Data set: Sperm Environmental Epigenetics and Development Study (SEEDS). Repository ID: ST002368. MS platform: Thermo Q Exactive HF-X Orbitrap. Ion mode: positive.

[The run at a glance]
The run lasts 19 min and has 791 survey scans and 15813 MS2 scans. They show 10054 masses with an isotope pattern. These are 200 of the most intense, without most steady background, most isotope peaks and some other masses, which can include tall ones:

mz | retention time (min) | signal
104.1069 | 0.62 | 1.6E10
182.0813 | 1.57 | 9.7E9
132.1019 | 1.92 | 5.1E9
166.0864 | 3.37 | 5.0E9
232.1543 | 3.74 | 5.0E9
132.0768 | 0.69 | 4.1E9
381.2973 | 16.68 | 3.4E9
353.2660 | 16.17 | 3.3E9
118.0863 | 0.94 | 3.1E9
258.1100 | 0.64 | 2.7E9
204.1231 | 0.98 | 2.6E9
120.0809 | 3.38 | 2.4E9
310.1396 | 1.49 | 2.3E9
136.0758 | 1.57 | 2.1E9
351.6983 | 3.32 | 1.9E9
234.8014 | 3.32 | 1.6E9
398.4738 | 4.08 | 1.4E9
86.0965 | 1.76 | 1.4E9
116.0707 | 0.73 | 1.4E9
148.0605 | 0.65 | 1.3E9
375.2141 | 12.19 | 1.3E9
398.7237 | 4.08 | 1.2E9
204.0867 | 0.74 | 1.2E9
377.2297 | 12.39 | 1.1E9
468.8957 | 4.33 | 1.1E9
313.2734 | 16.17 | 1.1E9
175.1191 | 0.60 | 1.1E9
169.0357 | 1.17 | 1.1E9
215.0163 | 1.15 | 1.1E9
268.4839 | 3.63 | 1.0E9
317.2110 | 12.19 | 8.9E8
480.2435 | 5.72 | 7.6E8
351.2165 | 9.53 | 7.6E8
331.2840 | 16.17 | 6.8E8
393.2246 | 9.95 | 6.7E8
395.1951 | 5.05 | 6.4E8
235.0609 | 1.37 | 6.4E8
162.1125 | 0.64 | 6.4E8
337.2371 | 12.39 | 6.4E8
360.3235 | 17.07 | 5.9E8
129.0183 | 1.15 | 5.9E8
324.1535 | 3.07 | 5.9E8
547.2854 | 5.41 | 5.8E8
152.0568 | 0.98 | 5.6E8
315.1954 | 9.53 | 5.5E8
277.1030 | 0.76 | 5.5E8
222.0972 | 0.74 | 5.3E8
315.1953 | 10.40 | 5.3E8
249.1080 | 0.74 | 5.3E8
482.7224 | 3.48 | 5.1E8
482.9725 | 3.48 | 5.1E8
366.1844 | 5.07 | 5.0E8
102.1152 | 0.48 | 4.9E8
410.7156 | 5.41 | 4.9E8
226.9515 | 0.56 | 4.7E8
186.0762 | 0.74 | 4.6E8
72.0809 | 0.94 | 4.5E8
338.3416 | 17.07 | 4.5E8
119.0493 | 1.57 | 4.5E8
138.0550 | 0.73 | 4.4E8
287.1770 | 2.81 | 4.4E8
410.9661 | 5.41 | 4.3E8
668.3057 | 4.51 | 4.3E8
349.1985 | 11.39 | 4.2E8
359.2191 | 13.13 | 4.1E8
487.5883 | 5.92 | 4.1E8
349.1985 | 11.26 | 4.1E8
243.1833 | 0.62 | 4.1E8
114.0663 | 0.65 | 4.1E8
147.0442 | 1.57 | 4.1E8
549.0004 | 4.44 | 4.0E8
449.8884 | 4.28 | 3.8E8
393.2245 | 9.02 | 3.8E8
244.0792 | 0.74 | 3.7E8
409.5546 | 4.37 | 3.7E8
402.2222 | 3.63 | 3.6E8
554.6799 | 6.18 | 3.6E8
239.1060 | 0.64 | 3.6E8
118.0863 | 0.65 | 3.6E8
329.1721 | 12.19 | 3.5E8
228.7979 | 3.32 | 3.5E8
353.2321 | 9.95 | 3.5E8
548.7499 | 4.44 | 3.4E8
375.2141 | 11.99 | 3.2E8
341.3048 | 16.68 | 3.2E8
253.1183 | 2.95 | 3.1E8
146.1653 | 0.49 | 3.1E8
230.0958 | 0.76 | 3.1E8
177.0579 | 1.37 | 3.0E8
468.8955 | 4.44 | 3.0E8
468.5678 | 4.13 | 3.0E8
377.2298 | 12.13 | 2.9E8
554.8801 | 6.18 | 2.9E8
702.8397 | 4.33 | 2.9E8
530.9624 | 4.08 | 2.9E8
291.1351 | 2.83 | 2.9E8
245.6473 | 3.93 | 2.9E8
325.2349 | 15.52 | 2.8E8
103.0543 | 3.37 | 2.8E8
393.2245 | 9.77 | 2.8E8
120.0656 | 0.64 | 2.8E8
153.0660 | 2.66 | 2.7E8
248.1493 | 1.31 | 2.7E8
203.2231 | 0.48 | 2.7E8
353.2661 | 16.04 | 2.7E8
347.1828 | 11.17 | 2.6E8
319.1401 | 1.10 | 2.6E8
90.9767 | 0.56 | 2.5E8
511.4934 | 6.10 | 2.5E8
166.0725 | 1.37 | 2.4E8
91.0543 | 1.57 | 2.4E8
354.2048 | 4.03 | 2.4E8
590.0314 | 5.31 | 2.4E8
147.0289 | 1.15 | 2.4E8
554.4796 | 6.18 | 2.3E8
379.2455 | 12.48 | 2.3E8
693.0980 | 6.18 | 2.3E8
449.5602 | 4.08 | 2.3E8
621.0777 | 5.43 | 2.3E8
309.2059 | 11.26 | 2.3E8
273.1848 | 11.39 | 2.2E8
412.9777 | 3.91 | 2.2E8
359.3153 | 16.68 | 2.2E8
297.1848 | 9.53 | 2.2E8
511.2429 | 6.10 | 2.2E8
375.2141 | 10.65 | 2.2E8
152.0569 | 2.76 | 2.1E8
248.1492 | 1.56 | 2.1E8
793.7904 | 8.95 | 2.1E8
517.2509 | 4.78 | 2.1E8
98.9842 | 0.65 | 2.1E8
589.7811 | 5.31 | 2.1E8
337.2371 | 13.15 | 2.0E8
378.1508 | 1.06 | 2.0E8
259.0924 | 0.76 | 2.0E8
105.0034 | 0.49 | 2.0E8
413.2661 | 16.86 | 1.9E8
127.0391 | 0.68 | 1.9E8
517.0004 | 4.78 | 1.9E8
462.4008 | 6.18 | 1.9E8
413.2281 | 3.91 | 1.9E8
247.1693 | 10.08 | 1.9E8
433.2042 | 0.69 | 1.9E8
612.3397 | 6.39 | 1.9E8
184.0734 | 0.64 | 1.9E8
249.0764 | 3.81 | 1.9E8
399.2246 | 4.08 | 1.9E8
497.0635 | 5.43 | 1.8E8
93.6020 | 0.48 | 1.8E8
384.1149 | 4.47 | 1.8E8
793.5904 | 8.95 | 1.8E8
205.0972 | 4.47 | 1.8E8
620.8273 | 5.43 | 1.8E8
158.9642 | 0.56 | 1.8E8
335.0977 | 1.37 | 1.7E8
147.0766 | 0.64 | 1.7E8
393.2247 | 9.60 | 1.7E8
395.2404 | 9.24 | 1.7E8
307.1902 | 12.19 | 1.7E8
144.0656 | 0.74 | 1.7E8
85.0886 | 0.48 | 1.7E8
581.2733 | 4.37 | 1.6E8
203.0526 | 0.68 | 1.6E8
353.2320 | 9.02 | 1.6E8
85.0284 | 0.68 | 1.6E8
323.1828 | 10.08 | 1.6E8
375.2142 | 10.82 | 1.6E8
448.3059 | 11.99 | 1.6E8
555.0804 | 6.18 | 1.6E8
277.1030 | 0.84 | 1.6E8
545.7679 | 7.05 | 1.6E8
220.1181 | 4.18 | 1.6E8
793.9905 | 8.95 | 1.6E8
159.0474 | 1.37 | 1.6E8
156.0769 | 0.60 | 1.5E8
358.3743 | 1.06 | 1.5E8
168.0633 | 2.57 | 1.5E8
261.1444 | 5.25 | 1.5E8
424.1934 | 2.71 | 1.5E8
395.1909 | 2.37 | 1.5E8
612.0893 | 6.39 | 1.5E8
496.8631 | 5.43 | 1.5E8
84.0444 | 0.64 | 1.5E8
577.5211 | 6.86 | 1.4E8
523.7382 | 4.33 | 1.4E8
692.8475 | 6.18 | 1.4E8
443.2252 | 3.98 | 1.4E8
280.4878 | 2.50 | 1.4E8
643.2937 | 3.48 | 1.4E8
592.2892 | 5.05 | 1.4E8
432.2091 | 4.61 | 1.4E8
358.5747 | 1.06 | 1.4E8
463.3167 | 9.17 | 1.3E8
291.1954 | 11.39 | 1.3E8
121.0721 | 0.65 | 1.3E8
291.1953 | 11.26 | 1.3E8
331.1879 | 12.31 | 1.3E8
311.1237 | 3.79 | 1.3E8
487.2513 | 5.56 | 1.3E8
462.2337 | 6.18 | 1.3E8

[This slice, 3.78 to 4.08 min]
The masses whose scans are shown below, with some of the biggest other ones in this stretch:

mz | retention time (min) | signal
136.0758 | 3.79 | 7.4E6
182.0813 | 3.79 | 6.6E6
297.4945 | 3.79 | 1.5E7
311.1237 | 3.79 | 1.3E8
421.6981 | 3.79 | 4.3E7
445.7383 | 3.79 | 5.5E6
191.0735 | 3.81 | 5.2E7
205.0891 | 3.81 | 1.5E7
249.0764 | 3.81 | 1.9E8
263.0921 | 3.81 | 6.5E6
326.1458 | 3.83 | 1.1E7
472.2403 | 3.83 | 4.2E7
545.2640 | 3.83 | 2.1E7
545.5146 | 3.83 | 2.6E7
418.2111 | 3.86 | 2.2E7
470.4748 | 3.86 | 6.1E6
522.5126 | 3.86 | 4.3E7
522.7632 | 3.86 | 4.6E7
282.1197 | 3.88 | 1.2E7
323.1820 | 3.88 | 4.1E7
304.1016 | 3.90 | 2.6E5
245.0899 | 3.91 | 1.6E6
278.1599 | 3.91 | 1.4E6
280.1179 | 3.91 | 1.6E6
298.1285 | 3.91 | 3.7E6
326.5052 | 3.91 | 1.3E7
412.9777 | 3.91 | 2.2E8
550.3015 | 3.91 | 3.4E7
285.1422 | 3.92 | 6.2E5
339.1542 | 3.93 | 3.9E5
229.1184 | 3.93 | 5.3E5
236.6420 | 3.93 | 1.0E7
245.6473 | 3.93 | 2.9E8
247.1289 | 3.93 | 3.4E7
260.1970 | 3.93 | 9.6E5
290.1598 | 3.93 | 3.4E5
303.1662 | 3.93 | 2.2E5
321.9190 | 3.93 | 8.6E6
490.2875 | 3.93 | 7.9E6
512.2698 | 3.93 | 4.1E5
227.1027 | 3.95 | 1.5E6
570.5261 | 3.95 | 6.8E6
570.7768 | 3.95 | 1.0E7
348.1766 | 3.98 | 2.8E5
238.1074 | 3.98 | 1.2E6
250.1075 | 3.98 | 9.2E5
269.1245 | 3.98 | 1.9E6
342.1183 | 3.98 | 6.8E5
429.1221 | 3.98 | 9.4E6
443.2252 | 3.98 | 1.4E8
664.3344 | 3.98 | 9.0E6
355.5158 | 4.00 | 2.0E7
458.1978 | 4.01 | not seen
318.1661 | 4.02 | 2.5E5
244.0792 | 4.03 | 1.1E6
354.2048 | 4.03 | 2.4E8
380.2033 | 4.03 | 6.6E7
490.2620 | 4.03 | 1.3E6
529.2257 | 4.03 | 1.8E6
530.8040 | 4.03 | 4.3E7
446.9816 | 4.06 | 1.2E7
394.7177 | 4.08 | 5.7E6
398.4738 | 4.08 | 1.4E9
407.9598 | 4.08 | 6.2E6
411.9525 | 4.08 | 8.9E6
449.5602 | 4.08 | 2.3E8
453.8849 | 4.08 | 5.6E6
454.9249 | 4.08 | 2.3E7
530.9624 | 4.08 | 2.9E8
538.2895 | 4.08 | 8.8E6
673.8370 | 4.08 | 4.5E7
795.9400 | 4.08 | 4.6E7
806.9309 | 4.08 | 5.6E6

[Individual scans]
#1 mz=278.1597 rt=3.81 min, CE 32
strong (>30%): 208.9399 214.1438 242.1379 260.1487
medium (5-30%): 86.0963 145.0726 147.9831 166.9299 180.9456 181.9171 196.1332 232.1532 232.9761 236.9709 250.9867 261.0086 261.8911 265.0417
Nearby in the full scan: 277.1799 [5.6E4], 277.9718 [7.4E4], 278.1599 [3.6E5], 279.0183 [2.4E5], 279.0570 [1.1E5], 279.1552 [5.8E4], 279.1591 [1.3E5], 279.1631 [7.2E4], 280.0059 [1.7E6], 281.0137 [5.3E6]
Ion formula C12H24NO6+; adduct and structure open. This scan alone may not settle the call.

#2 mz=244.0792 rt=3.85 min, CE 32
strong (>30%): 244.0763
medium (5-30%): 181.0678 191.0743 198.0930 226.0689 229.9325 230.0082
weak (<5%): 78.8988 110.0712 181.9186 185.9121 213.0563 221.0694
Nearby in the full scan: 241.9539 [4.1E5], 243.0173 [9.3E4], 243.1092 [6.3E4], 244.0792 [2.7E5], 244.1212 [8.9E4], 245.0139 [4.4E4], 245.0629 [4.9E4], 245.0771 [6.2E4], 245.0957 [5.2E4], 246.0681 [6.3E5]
Losses from the precursor: H2O to 226.0689. Fragments with one fitting formula: 110.0712 C5H8N3+. Commonly read as 110.0712 (histidine immonium), though other structures fit. No formula scored well. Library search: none.

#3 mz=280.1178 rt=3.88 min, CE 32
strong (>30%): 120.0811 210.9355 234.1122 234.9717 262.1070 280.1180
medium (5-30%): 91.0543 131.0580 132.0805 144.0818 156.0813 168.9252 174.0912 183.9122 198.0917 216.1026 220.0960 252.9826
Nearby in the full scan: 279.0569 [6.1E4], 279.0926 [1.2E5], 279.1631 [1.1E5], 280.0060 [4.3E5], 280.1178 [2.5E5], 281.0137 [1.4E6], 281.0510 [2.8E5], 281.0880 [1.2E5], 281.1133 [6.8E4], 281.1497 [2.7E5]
Ion formula C14H18NO5+; adduct and structure open. Estimated probability 0.99.
Peak formulas, by exact mass: 280.1180 = C14H18NO5+ precursor; 262.1070 = C14H16NO4+ (H2O lost); 234.1122 = C13H16NO3+ (CH2O2 lost); 216.1026 = C13H14NO2+ (CH2O2 + H2O lost); 198.0917 = C13H12NO+; 174.0912 = C11H12NO+; 156.0813 = C11H10N+; 144.0818 = C10H10N+; 132.0805 = C9H10N+; 120.0811 = C8H10N+; 91.0543 = C7H7+

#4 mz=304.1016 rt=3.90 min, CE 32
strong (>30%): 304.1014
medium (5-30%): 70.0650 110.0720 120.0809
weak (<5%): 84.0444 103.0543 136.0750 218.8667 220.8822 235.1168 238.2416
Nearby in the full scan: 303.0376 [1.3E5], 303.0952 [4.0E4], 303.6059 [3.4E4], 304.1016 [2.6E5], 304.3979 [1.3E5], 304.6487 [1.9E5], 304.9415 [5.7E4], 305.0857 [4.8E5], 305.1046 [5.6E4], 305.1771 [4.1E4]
Fragments with one fitting formula: 120.0809 C8H10N+, 103.0543 C8H7+, 84.0444 C4H6NO+, 70.0650 C4H8N+. Commonly read as 120.0809 (phenylalanine immonium), 70.0650 (proline immonium), though other structures fit. No formula scored well. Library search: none. The spectrum may be mixed.

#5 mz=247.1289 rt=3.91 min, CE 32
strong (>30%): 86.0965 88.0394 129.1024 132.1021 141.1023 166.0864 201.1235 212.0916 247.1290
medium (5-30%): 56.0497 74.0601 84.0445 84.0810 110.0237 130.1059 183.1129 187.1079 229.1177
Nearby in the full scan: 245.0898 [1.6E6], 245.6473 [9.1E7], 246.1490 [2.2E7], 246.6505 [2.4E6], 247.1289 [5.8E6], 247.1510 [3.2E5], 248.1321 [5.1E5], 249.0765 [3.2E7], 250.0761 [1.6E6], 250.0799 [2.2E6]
Tentative: aspartylleucine (C10H18N2O5, [M+H]+), CC(C)CC(NC(=O)C(N)CC(=O)O)C(=O)O, or a close isomer.
Peak formulas, by exact mass: 247.1290 = C10H19N2O5+ precursor; 229.1177 = C10H17N2O4+ (H2O lost); 212.0916 = C10H14NO4+ (H2O + NH3 lost); 201.1235 = C9H17N2O3+ (CH2O2 lost); 187.1079 = C8H15N2O3+ (C2H4O2 lost); 183.1129 = C9H15N2O2+ (CH2O2 + H2O lost); 166.0864 = C9H12NO2+; 141.1023 = C7H13N2O+; 132.1021 = C6H14NO2+; 129.1024 = C6H13N2O+; 110.0237 = C5H4NO2+; 88.0394 = C3H6NO2+; 86.0965 = C5H12N+; 84.0810 = C5H10N+; 84.0445 = C4H6NO+; 74.0601 = C3H8NO+; 56.0497 = C3H6N+

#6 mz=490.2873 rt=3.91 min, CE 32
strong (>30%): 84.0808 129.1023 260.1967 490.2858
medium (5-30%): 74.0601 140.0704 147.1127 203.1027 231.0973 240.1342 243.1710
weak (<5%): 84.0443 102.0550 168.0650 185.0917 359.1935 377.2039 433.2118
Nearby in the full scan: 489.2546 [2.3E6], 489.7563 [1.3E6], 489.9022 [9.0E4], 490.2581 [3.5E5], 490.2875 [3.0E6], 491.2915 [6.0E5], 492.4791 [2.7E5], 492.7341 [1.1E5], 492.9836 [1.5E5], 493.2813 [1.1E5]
C21H40N5O8+; most likely C21H39N5O8 as [M+H]+. No structure assigned. Estimated probability 1.00.
Ranked candidates for C21H39N5O8 [M+H]+: CC(C)CC(NC(=O)C(CCCCN)NC(=O)C(CCC(=O)O)NC(=O)C(N)C(C)O)C(=O)O (in silico) (0.10); CCC(C)C(NC(=O)C(CCCCN)NC(=O)C(CCC(=O)O)NC(=O)C(N)C(C)O)C(=O)O (in silico) (0.03); other (0.87)
Peak formulas, by exact mass: 490.2858 = C21H40N5O8+ precursor; 359.1935 = C15H27N4O6+; 260.1967 = C12H26N3O3+; 243.1710 = C12H23N2O3+; 240.1342 = C11H18N3O3+; 231.0973 = C9H15N2O5+; 203.1027 = C8H15N2O4+; 168.0650 = C8H10NO3+; 147.1127 = C6H15N2O2+; 140.0704 = C7H10NO2+; 129.1023 = C6H13N2O+; 84.0808 = C5H10N+; 74.0601 = C3H8NO+

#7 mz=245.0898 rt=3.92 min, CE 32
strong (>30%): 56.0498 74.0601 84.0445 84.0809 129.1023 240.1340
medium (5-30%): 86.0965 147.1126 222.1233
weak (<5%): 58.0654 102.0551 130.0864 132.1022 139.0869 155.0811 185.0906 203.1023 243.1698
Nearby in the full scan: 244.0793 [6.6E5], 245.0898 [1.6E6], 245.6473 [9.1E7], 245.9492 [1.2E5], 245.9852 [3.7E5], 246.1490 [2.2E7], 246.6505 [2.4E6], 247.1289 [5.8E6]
Best ion formula, uncertain: C11H14N2NaO3+. This ion alone may not settle the call. Estimated probability 0.88. The spectrum may be mixed.
Peak formulas, by exact mass: 86.0965 = C5H12N+; 84.0809 = C5H10N+; 84.0445 = C4H6NO+; 74.0601 = C3H8NO+; 58.0654 = C3H8N+; 56.0498 = C3H6N+

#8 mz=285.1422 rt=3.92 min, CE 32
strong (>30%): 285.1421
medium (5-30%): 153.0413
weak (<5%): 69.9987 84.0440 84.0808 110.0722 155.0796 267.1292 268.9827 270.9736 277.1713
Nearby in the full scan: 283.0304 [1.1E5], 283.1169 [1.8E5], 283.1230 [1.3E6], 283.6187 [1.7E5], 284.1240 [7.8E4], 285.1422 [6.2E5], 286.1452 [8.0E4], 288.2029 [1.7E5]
Fragments with one fitting formula: 84.0808 C5H10N+, 84.0440 C4H6NO+. Commonly read as 84.0808 (lysine or pipecolate immonium), 84.0440 (glutamate or glutamine fragment), though other structures fit. No formula scored well. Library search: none.

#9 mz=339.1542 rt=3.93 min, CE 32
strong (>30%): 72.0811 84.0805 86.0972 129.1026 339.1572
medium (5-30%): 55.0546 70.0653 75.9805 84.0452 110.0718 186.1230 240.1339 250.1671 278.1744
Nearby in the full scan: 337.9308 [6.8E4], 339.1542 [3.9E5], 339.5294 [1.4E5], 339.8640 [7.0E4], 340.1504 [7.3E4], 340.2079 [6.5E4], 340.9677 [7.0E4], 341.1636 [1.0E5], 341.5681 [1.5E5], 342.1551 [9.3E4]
Best ion formula, uncertain: C16H23N2O6+. This ion alone may not settle the call. Estimated probability 0.54.
Peak formulas, by exact mass: 339.1572 = C16H23N2O6+ precursor; 250.1671 = C14H22N2O2+•; 129.1026 = C6H13N2O+; 86.0972 = C5H12N+; 84.0805 = C5H10N+; 84.0452 = C4H6NO+; 72.0811 = C4H10N+; 70.0653 = C4H8N+; 55.0546 = C4H7+

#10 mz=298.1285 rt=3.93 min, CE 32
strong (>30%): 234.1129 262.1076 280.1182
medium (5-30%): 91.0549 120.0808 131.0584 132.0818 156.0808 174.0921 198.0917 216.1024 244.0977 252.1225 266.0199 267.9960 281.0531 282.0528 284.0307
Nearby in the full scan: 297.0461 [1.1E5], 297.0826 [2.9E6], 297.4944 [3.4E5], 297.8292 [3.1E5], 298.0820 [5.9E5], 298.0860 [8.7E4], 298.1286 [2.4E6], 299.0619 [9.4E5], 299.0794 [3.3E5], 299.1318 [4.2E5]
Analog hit: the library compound | O=CC(NC(Cc1ccccc1)C(=O)O)C(O)C(O)C(O)CO | [M+H]+ | delta -30.0106 | -CH2O. Ion C14H20NO6+, neutral C14H19NO6. The scaffold is a hypothesis.
Peak formulas, by exact mass: 280.1182 = C14H18NO5+ (H2O lost); 262.1076 = C14H16NO4+ (2 H2O lost); 252.1225 = C13H18NO4+ (CH2O2 lost); 244.0977 = C14H14NO3+ (3 H2O lost); 234.1129 = C13H16NO3+ (CH2O2 + H2O lost); 216.1024 = C13H14NO2+; 198.0917 = C13H12NO+; 174.0921 = C11H12NO+; 156.0808 = C11H10N+; 132.0818 = C9H10N+; 120.0808 = C8H10N+; 91.0549 = C7H7+

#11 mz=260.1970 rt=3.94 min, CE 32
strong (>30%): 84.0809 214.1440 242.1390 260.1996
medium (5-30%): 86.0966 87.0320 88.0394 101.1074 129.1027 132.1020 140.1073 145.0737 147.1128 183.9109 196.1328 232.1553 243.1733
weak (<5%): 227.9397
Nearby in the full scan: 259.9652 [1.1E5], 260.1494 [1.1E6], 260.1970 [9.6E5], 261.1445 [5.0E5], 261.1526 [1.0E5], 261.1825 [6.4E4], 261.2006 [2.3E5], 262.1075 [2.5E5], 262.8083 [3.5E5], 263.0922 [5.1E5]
Tentatively H-Lys-Leu-OH, CC(C)CC(NC(=O)C(N)CCCCN)C(=O)O or a related isomer (C12H25N3O3, [M+H]+). Estimated probability 0.63. The spectrum may be mixed.
Peak formulas, by exact mass: 260.1996 = C12H26N3O3+ precursor; 214.1440 = C11H20NO3+ (CH6N2 lost); 196.1328 = C11H18NO2+; 147.1128 = C6H15N2O2+; 140.1073 = C8H14NO+; 132.1020 = C6H14NO2+; 129.1027 = C6H13N2O+; 101.1074 = C5H13N2+; 88.0394 = C3H6NO2+; 86.0966 = C5H12N+; 84.0809 = C5H10N+

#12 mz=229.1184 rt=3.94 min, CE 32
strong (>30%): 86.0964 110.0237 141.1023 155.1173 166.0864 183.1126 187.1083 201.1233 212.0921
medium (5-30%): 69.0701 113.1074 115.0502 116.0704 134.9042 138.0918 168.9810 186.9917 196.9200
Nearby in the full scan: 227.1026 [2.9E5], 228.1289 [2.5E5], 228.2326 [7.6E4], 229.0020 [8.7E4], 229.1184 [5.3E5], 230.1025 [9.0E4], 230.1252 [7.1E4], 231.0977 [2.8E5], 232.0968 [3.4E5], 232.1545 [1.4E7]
Comes out with scan 5, and together they fit one molecule, C10H18N2O5, as [M+H]+ there and [M+H-H2O]+ here. That would make the ion C10H17N2O4+.
Peak formulas, by exact mass: 212.0921 = C10H14NO4+ (NH3 lost); 201.1233 = C9H17N2O3+ (CO lost); 187.1083 = C8H15N2O3+ (C2H2O lost); 183.1126 = C9H15N2O2+ (CH2O2 lost); 166.0864 = C9H12NO2+ (CH5NO2 lost); 155.1173 = C8H15N2O+ (C2H2O3 lost); 141.1023 = C7H13N2O+ (C3H4O3 lost); 138.0918 = C8H12NO+ (C2H5NO3 lost); 116.0704 = C5H10NO2+; 115.0502 = C4H7N2O2+; 113.1074 = C6H13N2+; 110.0237 = C5H4NO2+; 86.0964 = C5H12N+; 69.0701 = C5H9+

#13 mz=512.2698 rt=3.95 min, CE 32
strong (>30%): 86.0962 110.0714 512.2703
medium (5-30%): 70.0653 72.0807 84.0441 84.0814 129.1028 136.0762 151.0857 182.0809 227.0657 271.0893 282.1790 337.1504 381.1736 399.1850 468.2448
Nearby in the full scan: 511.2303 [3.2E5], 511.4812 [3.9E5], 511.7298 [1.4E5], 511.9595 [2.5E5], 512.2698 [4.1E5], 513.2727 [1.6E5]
Comes out with scan 6, and together they fit one molecule, C21H39N5O8, as [M+H]+ there and [M+Na]+ here. So this ion is probably C21H39N5NaO8+.
Peak formulas, by exact mass: 512.2703 = C21H39N5NaO8+ precursor; 399.1850 = C15H28N4NaO7+; 381.1736 = C15H26N4NaO6+; 282.1790 = C12H25N3NaO3+; 271.0893 = C6H15N4O8+; 227.0657 = C9H11N2O5+; 182.0809 = C9H12NO3+; 151.0857 = C6H9N5+•; 136.0762 = C8H10NO+; 129.1028 = C6H13N2O+; 110.0714 = C5H8N3+; 86.0962 = C5H12N+; 84.0814 = C5H10N+; 84.0441 = C4H6NO+; 72.0807 = C4H10N+; 70.0653 = C4H8N+

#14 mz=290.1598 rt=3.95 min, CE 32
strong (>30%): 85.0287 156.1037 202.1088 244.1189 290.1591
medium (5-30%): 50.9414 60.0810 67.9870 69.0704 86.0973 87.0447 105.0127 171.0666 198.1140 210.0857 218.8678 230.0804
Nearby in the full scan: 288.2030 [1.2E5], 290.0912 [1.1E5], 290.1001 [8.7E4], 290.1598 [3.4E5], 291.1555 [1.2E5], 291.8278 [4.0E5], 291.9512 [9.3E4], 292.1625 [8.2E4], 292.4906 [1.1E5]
Best ion formula, uncertain: C13H24NO6+. This spectrum alone may not be enough to confirm it.

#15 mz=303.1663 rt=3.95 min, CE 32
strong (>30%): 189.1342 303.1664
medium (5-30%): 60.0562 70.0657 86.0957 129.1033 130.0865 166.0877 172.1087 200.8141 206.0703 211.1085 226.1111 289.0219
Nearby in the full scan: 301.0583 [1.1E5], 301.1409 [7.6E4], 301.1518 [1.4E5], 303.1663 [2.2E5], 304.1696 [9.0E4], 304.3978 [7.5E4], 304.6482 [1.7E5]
Fragments with one fitting formula: 130.0865 C6H12NO2+, 70.0657 C4H8N+. Commonly read as 70.0657 (proline immonium), though other structures fit. No formula scored well. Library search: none.

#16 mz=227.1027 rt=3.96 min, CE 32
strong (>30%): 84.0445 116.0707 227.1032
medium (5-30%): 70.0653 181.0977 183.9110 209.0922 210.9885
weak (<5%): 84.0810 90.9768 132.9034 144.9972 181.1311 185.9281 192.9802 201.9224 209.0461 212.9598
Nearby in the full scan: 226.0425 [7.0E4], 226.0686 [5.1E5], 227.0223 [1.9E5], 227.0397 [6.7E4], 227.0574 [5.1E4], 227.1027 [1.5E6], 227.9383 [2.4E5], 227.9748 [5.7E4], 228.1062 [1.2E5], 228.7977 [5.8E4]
Level 2: PyroGlu-Pro | C10H14N2O4 | [M+H]+ | O=C1CCC(C(=O)N2CCCC2C(=O)O)N1.
Peak formulas, by exact mass: 227.1032 = C10H15N2O4+ precursor; 209.0922 = C10H13N2O3+ (H2O lost); 181.0977 = C9H13N2O2+ (CH2O2 lost); 116.0707 = C5H10NO2+; 84.0810 = C5H10N+; 84.0445 = C4H6NO+ (piece *C1CCC(=O)N1); 70.0653 = C4H8N+ pyrrolinium (proline/pyrrolidine immonium)

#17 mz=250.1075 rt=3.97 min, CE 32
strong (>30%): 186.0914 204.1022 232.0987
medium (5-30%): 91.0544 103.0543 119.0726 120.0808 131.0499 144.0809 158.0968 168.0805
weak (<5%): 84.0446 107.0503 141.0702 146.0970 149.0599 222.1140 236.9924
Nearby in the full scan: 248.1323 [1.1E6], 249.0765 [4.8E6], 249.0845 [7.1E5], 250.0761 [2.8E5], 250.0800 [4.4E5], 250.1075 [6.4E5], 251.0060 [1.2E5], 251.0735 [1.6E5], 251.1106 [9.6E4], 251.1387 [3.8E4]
Ion formula C13H16NO4+; adduct and structure open. Estimated probability 1.00.
Ranked candidates for C13H15NO4 [M+H]+: 2-[(2-oxooxolan-3-yl)amino]-3-phenylpropanoic acid, O=C(O)C(Cc1ccccc1)NC1CCOC1=O (0.08); 2-(4-hydroxy-2-oxopyrrolidin-1-yl)-3-phenylpropanoic acid, O=C(O)C(Cc1ccccc1)N1CC(O)CC1=O (0.03); other (0.89)
Peak formulas, by exact mass: 204.1022 = C12H14NO2+ (CH2O2 lost); 186.0914 = C12H12NO+ (CH2O2 + H2O lost); 168.0805 = C12H10N+; 158.0968 = C11H12N+ (C2H4O4 lost); 144.0809 = C10H10N+; 131.0499 = C9H7O+; 120.0808 = C8H10N+; 119.0726 = C8H9N+•; 107.0503 = C7H7O+; 103.0543 = C8H7+; 91.0544 = C7H7+

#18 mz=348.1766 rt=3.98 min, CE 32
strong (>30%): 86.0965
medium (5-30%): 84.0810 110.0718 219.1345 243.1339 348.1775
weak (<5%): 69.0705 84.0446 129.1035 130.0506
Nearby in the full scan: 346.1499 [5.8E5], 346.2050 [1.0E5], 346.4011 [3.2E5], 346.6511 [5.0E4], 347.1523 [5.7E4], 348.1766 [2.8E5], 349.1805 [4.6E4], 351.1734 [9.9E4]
C14H26N3O7+; most likely C14H25N3O7 as [M+H]+. No structure assigned. Estimated probability 0.98.
Ranked candidates for C14H25N3O7 [M+H]+: CC(C)CC(NC(=O)CCC(N)C(=O)O)C(=O)NC(CO)C(=O)O (0.08); Ile-Glu-Ser, CCC(C)C(N)C(=O)NC(CCC(=O)O)C(=O)NC(CO)C(=O)O (0.04); CCC(C)C(NC(=O)CCC(N)C(=O)O)C(=O)NC(CO)C(=O)O (in silico) (0.04); other (0.84)
Peak formulas, by exact mass: 348.1775 = C14H26N3O7+ precursor; 243.1339 = C11H19N2O4+; 219.1345 = C9H19N2O4+; 110.0718 = C5H8N3+; 86.0965 = C5H12N+; 84.0810 = C5H10N+

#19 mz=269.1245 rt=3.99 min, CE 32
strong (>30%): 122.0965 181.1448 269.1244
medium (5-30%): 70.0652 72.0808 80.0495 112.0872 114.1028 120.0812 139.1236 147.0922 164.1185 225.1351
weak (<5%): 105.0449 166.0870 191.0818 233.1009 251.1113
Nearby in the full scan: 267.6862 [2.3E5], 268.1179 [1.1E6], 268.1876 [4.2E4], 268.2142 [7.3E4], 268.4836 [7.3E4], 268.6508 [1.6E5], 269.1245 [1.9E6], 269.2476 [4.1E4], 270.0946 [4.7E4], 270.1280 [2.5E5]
Formula only (level 4): C11H16N4O4, [M+H]+.
Peak formulas, by exact mass: 269.1244 = C11H17N4O4+ precursor; 225.1351 = C10H17N4O2+ (CO2 lost); 191.0818 = C10H11N2O2+ (CH6N2O2 lost); 181.1448 = C9H17N4+ (C2O4 lost); 166.0870 = C9H12NO2+; 164.1185 = C9H14N3+; 147.0922 = C9H11N2+; 139.1236 = C8H15N2+; 122.0965 = C8H12N+; 120.0812 = C8H10N+; 114.1028 = C5H12N3+; 112.0872 = C5H10N3+; 105.0449 = C6H5N2+; 80.0495 = C5H6N+; 72.0808 = C4H10N+; 70.0652 = C4H8N+

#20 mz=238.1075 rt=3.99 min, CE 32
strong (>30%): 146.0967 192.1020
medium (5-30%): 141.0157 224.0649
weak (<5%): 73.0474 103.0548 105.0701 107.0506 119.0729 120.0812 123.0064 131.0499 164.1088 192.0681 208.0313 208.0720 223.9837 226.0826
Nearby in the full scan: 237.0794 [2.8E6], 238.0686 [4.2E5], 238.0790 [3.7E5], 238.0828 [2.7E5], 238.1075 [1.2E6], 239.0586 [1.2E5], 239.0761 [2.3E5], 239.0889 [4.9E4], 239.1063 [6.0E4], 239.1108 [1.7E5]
C12H16NO4+; most likely C12H15NO4 as [M+H]+. No structure assigned. Estimated probability 0.98.
Peak formulas, by exact mass: 192.1020 = C11H14NO2+ (CH2O2 lost); 146.0967 = C10H12N+ (C2H4O4 lost)

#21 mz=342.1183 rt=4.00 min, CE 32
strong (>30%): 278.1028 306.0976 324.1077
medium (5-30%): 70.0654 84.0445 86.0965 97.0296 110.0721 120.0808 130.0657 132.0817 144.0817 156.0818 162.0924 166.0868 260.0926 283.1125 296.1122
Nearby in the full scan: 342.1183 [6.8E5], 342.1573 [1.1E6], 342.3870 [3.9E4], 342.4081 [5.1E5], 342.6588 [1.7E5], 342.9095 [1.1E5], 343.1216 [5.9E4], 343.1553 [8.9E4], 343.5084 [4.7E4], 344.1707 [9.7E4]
C15H20NO8+; most likely C15H19NO8 as [M+H]+. No structure assigned. Estimated probability 0.98.
Ranked candidates for C15H19NO8 [M+H]+: O=C(O)C(Cc1ccccc1)NC(=O)C1OC(O)C(O)C(O)C1O (in silico) (0.15); O=C(O)C(Cc1ccccc1)NCC(=O)C(O)C(O)C(O)C(=O)O (0.05); other (0.80)
Peak formulas, by exact mass: 324.1077 = C15H18NO7+ (H2O lost); 306.0976 = C15H16NO6+ (2 H2O lost); 296.1122 = C14H18NO6+ (CH2O2 lost); 278.1028 = C14H16NO5+ (CH2O2 + H2O lost); 260.0926 = C14H14NO4+; 166.0868 = C9H12NO2+; 162.0924 = C10H12NO+; 156.0818 = C11H10N+; 144.0817 = C10H10N+; 132.0817 = C9H10N+; 130.0657 = C9H8N+; 120.0808 = C8H10N+; 86.0965 = C5H12N+; 84.0445 = C4H6NO+; 70.0654 = C4H8N+

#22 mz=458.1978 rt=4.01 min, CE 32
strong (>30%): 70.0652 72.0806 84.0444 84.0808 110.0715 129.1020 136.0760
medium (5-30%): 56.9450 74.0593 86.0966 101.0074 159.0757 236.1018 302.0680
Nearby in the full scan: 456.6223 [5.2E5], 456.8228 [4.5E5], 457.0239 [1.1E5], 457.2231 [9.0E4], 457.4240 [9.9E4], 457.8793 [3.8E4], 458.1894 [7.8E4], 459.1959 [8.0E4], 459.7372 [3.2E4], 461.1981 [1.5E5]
Fragments with one fitting formula: 136.0760 C8H10NO+, 129.1020 C6H13N2O+, 110.0715 C5H8N3+, 86.0966 C5H12N+, 84.0808 C5H10N+, 84.0444 C4H6NO+, 72.0806 C4H10N+, 70.0652 C4H8N+. Commonly read as 136.0760 (tyrosine immonium), 110.0715 (histidine immonium), 86.0966 (leucine or isoleucine immonium), though other structures fit. No formula scored well. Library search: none.

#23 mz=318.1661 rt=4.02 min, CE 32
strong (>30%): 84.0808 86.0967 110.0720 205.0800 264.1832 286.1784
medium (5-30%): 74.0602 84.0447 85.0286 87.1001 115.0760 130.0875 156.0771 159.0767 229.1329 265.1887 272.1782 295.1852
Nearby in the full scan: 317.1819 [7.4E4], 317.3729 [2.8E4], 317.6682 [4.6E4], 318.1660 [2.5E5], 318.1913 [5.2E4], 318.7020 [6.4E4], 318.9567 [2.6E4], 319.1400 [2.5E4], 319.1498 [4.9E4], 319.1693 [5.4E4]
Ion formula C13H24N3O6+; adduct and structure open. Estimated probability 0.97.
Ranked candidates for C13H23N3O6 [M+H]+: Leu-Asp-Ala, CC(C)CC(N)C(=O)NC(CC(=O)O)C(=O)NC(C)C(=O)O (0.15); Leu-Ala-Asp, CC(C)CC(N)C(=O)NC(C)C(=O)NC(CC(=O)O)C(=O)O (0.12); Leu-Glu-Gly, CC(C)CC(N)C(=O)NC(CCC(=O)O)C(=O)NCC(=O)O (0.09); Leu-Gly-Glu, CC(C)CC(N)C(=O)NCC(=O)NC(CCC(=O)O)C(=O)O (0.04); Ile-Asp-Ala, CCC(C)C(N)C(=O)NC(CC(=O)O)C(=O)NC(C)C(=O)O (0.04); other (0.56)
Peak formulas, by exact mass: 159.0767 = C6H11N2O3+; 156.0771 = C6H10N3O2+; 115.0760 = C6H11O2+; 110.0720 = C5H8N3+; 86.0967 = C5H12N+; 85.0286 = C4H5O2+; 84.0808 = C5H10N+; 84.0447 = C4H6NO+; 74.0602 = C3H8NO+

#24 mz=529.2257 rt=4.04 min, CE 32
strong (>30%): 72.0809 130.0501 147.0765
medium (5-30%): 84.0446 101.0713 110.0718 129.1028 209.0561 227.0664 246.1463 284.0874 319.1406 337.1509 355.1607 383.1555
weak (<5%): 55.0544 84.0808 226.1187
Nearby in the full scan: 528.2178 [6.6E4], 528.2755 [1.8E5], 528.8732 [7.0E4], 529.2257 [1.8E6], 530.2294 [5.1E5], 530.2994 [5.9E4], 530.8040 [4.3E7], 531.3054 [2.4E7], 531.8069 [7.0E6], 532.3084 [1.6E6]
C21H33N6O10+; most likely C21H32N6O10 as [M+H]+. No structure assigned. Estimated probability 0.87.
Ranked candidates for C21H32N6O10 [M+H]+: CC(C)C(NC(=O)CNC(=O)C(CC(=O)O)NC(=O)C1CCC(=O)N1)C(=O)NC(CCC(N)=O)C(=O)O (in silico) (0.16); other (0.84)
Peak formulas, by exact mass: 383.1555 = C16H23N4O7+; 319.1406 = C15H19N4O4+; 284.0874 = C11H14N3O6+; 227.0664 = C9H11N2O5+; 209.0561 = C9H9N2O4+; 147.0765 = C5H11N2O3+; 130.0501 = C5H8NO3+; 129.1028 = C6H13N2O+; 110.0718 = C5H8N3+; 101.0713 = C4H9N2O+; 84.0808 = C5H10N+; 84.0446 = C4H6NO+; 72.0809 = C4H10N+

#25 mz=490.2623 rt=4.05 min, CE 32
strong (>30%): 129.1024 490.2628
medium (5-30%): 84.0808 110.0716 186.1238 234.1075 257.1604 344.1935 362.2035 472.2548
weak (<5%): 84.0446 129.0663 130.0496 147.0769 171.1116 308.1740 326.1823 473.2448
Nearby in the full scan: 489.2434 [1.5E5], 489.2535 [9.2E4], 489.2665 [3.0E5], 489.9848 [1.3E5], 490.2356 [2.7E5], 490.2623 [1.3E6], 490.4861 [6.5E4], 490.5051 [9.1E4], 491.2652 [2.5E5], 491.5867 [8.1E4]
C19H36N7O8+; most likely C19H35N7O8 as [M+H]+. No structure assigned. Estimated probability 0.99.
Peak formulas, by exact mass: 490.2628 = C19H36N7O8+ precursor; 362.2035 = C14H28N5O6+; 344.1935 = C14H26N5O5+; 257.1604 = C11H21N4O3+; 186.1238 = C8H16N3O2+; 147.0769 = C5H11N2O3+; 129.1024 = C6H13N2O+; 110.0716 = C5H8N3+; 84.0808 = C5H10N+; 84.0446 = C4H6NO+

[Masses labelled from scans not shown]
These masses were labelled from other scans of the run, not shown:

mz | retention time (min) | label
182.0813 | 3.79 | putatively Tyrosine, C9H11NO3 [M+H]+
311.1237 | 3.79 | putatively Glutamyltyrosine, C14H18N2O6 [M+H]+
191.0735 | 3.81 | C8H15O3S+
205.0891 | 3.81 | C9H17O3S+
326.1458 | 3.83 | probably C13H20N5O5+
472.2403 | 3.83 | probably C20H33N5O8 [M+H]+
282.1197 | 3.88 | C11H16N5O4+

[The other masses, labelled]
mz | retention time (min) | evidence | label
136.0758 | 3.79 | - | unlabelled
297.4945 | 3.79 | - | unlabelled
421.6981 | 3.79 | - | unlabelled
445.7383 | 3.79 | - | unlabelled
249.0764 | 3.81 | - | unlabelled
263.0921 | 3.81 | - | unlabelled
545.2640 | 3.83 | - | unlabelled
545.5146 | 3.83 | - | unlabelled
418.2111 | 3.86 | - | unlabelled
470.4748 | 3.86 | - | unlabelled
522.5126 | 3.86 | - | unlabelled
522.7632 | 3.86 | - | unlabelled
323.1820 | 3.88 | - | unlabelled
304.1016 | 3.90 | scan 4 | unlabelled
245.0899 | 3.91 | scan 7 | tentatively C11H14N2NaO3+ (the spectrum may be mixed)
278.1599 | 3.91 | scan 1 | probably C12H24NO6+
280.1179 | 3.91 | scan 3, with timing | probably [M+H-H2O]+ of the molecule that gives 298.1285 (C14H19NO6)
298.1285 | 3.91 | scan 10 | probably C14H19NO6 [M+H]+
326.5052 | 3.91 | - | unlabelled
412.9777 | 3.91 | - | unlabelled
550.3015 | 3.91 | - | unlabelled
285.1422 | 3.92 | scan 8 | unlabelled
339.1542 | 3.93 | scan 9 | tentatively C16H23N2O6+
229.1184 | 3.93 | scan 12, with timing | probably [M+H-H2O]+ of the molecule that gives 247.1289 (tentatively aspartylleucine or an isomer)
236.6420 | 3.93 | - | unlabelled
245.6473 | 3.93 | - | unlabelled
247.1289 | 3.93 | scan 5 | tentatively aspartylleucine or an isomer, C10H18N2O5 [M+H]+
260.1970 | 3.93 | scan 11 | tentatively H-Lys-Leu-OH or an isomer, C12H25N3O3 [M+H]+ (the spectrum may be mixed)
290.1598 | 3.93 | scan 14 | tentatively C13H24NO6+
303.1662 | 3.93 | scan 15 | unlabelled
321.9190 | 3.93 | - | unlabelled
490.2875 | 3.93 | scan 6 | probably C21H39N5O8 [M+H]+
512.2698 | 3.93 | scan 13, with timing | probably [M+Na]+ of the molecule that gives 490.2875 (C21H39N5O8)
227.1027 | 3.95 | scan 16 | putatively PyroGlu-Pro, C10H14N2O4 [M+H]+
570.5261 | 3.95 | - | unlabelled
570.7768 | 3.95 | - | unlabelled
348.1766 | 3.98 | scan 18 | probably C14H25N3O7 [M+H]+
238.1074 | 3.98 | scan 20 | probably C12H15NO4 [M+H]+
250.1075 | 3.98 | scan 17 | C13H16NO4+
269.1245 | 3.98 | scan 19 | probably C11H16N4O4 [M+H]+
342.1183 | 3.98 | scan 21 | probably C15H19NO8 [M+H]+
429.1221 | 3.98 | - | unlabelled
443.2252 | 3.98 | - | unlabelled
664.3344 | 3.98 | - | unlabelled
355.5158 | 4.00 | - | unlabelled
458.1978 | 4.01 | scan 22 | unlabelled
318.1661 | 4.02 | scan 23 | C13H24N3O6+
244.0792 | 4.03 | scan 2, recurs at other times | unlabelled (perhaps background, or a peak's tail)
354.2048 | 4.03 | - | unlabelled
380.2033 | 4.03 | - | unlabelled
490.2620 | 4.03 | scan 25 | probably C19H35N7O8 [M+H]+
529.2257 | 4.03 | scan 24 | probably C21H32N6O10 [M+H]+
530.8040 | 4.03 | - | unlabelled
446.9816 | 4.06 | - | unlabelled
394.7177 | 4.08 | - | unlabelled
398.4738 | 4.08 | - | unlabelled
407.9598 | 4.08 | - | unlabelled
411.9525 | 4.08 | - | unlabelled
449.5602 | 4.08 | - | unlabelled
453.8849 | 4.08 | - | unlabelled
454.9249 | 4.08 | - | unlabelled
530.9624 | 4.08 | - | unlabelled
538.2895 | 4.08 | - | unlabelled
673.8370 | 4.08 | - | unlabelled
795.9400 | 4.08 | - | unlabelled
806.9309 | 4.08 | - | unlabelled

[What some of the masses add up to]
- At 3.91 min, 2 masses probably come from one molecule, C14H19NO6: 298.1285 [M+H]+ and 280.1179 [M+H-H2O]+.
- At 3.93 min, 2 masses probably come from one molecule, tentatively aspartylleucine or an isomer (C10H18N2O5): 247.1289 [M+H]+ and 229.1184 [M+H-H2O]+.
- At 3.93 min, 2 masses probably come from one molecule, C21H39N5O8: 490.2875 [M+H]+ and 512.2698 [M+Na]+.